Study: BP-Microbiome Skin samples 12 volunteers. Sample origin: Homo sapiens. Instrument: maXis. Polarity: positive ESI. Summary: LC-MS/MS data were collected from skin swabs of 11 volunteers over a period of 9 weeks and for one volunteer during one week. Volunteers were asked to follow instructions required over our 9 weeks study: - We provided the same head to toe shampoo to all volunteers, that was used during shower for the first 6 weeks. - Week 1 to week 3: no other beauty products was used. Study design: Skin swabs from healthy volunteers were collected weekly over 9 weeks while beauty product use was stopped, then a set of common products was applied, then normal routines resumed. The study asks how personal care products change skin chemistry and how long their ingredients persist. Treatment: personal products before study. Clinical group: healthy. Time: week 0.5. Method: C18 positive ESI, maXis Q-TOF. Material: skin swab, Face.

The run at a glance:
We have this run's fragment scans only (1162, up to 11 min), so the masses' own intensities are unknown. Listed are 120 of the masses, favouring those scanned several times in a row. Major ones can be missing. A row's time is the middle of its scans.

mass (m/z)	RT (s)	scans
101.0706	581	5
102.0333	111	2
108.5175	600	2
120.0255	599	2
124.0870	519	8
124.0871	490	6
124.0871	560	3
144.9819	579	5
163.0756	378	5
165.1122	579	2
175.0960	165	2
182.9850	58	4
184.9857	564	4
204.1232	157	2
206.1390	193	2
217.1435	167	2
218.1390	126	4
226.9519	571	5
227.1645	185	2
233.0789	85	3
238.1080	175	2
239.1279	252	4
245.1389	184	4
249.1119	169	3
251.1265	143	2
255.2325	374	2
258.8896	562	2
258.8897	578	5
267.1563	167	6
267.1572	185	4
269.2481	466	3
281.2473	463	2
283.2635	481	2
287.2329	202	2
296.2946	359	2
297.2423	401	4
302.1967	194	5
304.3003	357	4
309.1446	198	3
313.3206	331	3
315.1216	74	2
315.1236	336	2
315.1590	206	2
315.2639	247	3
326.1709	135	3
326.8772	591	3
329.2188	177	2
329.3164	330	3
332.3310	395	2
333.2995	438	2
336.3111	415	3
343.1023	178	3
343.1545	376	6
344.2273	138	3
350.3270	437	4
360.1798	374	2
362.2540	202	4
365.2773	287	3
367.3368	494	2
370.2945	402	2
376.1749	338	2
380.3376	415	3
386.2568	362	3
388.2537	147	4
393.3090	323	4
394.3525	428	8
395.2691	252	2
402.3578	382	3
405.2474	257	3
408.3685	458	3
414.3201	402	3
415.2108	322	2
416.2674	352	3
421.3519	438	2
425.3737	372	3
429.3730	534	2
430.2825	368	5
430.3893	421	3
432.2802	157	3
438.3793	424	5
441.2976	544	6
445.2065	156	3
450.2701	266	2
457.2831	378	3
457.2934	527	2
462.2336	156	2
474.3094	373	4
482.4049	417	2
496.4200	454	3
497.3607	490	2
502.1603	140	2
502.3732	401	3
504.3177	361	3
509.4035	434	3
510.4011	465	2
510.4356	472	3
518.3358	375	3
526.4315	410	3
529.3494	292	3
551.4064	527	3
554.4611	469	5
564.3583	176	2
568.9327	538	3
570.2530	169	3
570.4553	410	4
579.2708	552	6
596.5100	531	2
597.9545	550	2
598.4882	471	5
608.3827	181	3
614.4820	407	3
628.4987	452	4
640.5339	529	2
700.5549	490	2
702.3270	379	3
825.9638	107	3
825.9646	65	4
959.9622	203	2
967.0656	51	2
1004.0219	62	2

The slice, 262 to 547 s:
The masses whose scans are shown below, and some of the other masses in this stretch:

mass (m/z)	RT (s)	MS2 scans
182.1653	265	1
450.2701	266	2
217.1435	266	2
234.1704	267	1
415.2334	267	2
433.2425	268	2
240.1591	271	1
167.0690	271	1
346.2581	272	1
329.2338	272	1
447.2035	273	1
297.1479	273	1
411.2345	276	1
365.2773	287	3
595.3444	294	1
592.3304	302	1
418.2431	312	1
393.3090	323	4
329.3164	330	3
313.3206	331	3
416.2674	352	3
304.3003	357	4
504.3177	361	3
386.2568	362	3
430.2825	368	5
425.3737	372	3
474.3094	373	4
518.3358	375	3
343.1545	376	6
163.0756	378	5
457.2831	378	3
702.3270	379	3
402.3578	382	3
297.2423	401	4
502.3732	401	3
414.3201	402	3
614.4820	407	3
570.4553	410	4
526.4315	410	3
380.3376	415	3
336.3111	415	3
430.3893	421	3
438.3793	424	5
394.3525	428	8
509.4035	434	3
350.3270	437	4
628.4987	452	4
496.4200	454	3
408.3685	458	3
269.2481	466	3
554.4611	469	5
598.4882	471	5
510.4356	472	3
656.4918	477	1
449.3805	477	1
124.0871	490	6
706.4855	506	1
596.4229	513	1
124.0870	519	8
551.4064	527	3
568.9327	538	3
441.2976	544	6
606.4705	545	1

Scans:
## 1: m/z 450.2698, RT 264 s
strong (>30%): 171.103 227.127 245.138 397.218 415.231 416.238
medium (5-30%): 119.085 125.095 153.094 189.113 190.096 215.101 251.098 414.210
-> Best ion formula, uncertain: C21H40NO9+.
Peak formulas, by exact mass:
m/z 119.085 C9H11+
m/z 125.095 C8H13O+
m/z 171.103 C9H15O3+
m/z 189.113 C9H17O4+
m/z 227.127 C12H19O4+
m/z 245.138 C12H21O5+
m/z 397.218 C21H33O7+ (loss of 2 H2O + NH3)
m/z 415.231 C21H35O8+ (loss of H2O + NH3)

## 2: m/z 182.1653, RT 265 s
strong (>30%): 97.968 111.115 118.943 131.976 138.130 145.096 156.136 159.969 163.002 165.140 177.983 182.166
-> Best ion formula, uncertain: C10H20N3+. This scan alone may not settle the call. Some main peaks are unassigned, so the spectrum may be mixed.

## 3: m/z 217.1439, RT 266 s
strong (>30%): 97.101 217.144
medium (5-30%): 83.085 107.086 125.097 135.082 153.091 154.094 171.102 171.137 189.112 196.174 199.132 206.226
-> Tentatively azelaic acid monoethyl ester, CCOC(=O)CCCCCCCC(=O)O (C11H20O4, [M+H]+). Confidence 0.50.
Peak formulas, by exact mass:
m/z 83.085 C6H11+
m/z 97.101 C7H13+
m/z 107.086 C8H11+
m/z 125.097 C8H13O+ (loss of C3H8O3)
m/z 135.082 C9H11O+
m/z 153.091 C9H13O2+
m/z 171.102 C9H15O3+ (loss of C2H6O)
m/z 171.137 C10H19O2+ (loss of CH2O2)
m/z 189.112 C9H17O4+ (loss of C2H4)
m/z 199.132 C11H19O3+ (loss of H2O)
m/z 217.144 C11H21O4+ precursor
Ranked candidates for C11H20O4 [M+H]+:
0.50 azelaic acid monoethyl ester, CCOC(=O)CCCCCCCC(=O)O
0.03 Undecanedioic acid, O=C(O)CCCCCCCCCC(=O)O
0.47 other

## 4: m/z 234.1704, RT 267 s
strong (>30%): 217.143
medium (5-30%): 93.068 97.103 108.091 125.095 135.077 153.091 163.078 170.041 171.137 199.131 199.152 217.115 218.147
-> Comes out with scan 3, and the two masses fit one molecule, C11H20O4, as [M+H]+ there and [M+NH4]+ here. Tentatively azelaic acid monoethyl ester, CCOC(=O)CCCCCCCC(=O)O (C11H20O4, [M+NH4]+). This scan alone may not settle the call. Confidence 0.58.
Peak formulas, by exact mass:
m/z 125.095 C8H13O+
m/z 153.091 C9H13O2+
m/z 171.137 C10H19O2+ (loss of CH5NO2)
m/z 199.131 C11H19O3+ (loss of H2O + NH3)
m/z 217.143 C11H21O4+ (loss of NH3)
Ranked candidates for C11H20O4 [M+NH4]+:
0.58 azelaic acid monoethyl ester, CCOC(=O)CCCCCCCC(=O)O
0.42 other

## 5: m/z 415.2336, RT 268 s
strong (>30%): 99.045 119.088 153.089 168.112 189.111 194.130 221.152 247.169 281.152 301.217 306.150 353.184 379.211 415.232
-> Losses from the precursor: 2 H2O to 379.211. Low-mass fragments fit 99.045 C5H7O2+.

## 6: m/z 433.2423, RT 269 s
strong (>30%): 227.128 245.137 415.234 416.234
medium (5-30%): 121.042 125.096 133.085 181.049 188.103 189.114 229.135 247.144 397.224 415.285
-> Best ion formula, uncertain: C21H37O9+.
Peak formulas, by exact mass:
m/z 125.096 C8H13O+
m/z 133.085 C6H13O3+
m/z 181.049 C9H9O4+
m/z 227.128 C12H19O4+
m/z 245.137 C12H21O5+
m/z 397.224 C21H33O7+ (loss of 2 H2O)
m/z 415.234 C21H35O8+ (loss of H2O)

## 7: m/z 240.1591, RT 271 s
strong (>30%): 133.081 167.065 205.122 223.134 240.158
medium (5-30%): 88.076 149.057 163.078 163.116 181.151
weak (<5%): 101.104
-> Best ion formula, uncertain: C13H22NO3+.

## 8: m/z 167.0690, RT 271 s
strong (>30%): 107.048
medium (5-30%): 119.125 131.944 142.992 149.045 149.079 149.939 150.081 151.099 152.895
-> The ion is C9H11O3+. This scan alone may not settle the call. Some main peaks are unassigned, so the spectrum may be mixed.

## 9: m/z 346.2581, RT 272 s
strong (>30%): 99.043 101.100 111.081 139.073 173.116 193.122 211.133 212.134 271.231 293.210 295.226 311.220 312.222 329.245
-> Best ion formula, uncertain: C18H36NO5+. This scan alone may not settle the call. Some main peaks are unassigned, so the spectrum may be mixed.

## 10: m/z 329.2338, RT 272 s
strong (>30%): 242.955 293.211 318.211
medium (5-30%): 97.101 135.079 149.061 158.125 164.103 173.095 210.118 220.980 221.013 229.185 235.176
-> Best ion formula, uncertain: C18H33O5+. This scan alone may not settle the call. Some main peaks are unassigned, so the spectrum may be mixed.

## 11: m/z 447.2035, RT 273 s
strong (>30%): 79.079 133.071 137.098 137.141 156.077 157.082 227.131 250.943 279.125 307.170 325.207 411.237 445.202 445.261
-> Best ion formula, uncertain: C24H31O8+. This scan alone may not settle the call. Some main peaks are unassigned, so the spectrum may be mixed.

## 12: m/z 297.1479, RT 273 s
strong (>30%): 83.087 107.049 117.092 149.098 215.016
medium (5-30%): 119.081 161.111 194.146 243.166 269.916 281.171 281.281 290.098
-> Best ion formula, uncertain: C19H21O3+. This scan alone may not settle the call.

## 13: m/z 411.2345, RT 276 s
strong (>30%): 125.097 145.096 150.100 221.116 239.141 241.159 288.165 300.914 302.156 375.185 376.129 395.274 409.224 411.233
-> Low-mass fragments fit 145.096 C6H13N2O2+, 125.097 C8H13O+.

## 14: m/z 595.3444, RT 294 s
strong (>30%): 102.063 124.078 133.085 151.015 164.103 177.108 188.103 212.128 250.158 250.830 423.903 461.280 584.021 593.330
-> No confident match or formula.

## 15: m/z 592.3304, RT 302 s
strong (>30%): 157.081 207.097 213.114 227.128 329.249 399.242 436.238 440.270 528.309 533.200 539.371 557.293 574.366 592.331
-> Losses from the precursor: H2O + NH3 to 557.293.

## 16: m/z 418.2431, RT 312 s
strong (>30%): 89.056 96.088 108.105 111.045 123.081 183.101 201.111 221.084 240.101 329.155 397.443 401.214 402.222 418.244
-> Ranked ion formulas (unconfirmed): C20H36NO8+ 0.43. Losses from the precursor: NH3 to 401.214. Low-mass fragments fit 123.081 C8H11O+.

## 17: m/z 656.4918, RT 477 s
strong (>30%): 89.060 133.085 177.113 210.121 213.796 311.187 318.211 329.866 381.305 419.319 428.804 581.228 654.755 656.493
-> Best ion formula, uncertain: C33H70NO11+. The call may need more than this one scan. Some main peaks are unassigned, so the spectrum may be mixed.

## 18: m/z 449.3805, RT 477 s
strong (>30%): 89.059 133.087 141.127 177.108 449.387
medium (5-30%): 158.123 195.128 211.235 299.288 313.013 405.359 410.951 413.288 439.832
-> Best ion formula, uncertain: C25H53O6+. This scan alone may not settle the call. Some main peaks are unassigned, so the spectrum may be mixed.

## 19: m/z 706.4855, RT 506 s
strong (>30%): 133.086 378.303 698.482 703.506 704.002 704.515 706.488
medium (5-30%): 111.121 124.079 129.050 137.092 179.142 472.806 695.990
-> Not annotated.

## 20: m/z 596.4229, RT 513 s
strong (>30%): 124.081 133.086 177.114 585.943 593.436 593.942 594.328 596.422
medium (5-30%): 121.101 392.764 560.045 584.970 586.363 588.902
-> Low-mass fragments fit 121.101 C9H13+.

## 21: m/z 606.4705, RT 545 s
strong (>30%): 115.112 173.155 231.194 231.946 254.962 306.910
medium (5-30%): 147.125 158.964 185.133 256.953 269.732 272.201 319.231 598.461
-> Low-mass fragments fit 173.155 C10H21O2+, 147.125 C5H15N4O+.

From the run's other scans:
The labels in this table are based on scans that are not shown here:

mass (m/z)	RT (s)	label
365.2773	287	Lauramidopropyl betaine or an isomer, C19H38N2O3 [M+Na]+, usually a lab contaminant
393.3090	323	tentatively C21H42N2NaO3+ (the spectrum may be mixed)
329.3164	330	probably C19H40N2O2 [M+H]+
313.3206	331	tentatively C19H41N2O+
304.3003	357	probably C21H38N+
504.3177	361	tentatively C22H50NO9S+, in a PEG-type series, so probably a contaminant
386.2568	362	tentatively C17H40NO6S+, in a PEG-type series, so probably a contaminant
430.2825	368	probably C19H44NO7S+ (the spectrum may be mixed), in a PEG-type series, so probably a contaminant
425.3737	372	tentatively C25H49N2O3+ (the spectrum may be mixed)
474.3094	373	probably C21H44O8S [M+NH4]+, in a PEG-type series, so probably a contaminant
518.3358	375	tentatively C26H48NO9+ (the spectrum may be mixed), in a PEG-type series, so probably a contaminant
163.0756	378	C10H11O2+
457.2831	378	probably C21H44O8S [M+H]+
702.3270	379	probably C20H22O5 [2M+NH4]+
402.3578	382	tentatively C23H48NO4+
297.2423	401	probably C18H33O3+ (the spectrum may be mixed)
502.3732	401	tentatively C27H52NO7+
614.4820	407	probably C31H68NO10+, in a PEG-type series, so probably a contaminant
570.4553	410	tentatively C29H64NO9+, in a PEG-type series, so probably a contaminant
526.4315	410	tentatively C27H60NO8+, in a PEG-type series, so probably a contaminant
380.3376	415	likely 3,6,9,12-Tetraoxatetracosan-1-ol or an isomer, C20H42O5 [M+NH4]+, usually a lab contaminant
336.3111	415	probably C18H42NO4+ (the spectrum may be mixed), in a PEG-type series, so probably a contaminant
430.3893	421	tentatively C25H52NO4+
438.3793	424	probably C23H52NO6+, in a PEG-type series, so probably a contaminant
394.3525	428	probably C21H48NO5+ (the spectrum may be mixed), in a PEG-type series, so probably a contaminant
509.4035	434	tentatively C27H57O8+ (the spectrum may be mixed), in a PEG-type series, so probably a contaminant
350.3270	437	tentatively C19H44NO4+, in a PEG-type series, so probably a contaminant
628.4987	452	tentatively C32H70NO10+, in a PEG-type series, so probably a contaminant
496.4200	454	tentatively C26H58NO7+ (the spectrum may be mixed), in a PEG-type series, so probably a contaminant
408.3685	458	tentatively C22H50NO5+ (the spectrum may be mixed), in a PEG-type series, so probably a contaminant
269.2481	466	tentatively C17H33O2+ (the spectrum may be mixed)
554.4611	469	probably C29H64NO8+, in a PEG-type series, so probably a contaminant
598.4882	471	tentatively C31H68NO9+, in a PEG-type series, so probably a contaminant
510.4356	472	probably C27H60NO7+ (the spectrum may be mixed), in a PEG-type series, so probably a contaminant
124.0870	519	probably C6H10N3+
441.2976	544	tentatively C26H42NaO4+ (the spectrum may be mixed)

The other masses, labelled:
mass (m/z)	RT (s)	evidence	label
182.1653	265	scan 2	tentatively C10H20N3+ (the spectrum may be mixed)
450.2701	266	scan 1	tentatively C21H40NO9+
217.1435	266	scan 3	tentatively azelaic acid monoethyl ester, C11H20O4 [M+H]+
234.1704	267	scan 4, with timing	probably [M+NH4]+ of the molecule that gives 217.1435 (tentatively azelaic acid monoethyl ester)
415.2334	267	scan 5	unknown
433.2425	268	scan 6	tentatively C21H37O9+
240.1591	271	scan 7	tentatively C13H22NO3+
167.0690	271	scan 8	probably C9H11O3+ (the spectrum may be mixed)
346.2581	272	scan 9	tentatively C18H36NO5+ (the spectrum may be mixed)
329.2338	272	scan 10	tentatively C18H33O5+ (the spectrum may be mixed)
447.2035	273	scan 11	tentatively C24H31O8+ (the spectrum may be mixed)
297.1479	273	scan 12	tentatively C19H21O3+
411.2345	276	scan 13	unknown
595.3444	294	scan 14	unknown
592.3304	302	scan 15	unknown
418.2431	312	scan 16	unknown
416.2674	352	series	probably an ethoxylated polymer, in a series with steps of C2H4O
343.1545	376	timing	probably [M+H]+ of the molecule that gives 702.3270 (C20H22O5)
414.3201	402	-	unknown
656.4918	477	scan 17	tentatively C33H70NO11+ (the spectrum may be mixed), in a PEG-type series, so probably a contaminant
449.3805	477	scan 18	tentatively C25H53O6+ (the spectrum may be mixed)
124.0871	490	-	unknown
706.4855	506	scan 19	unknown
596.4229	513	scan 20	unknown
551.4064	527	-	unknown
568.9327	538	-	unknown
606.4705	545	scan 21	unknown

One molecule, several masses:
- At 266 s, 2 masses probably come from one molecule, tentatively azelaic acid monoethyl ester (C11H20O4): 217.1435 [M+H]+ and 234.1704 [M+NH4]+.
- At 379 s, 2 masses probably come from one molecule, C20H22O5: 702.3270 [2M+NH4]+ and 343.1545 [M+H]+.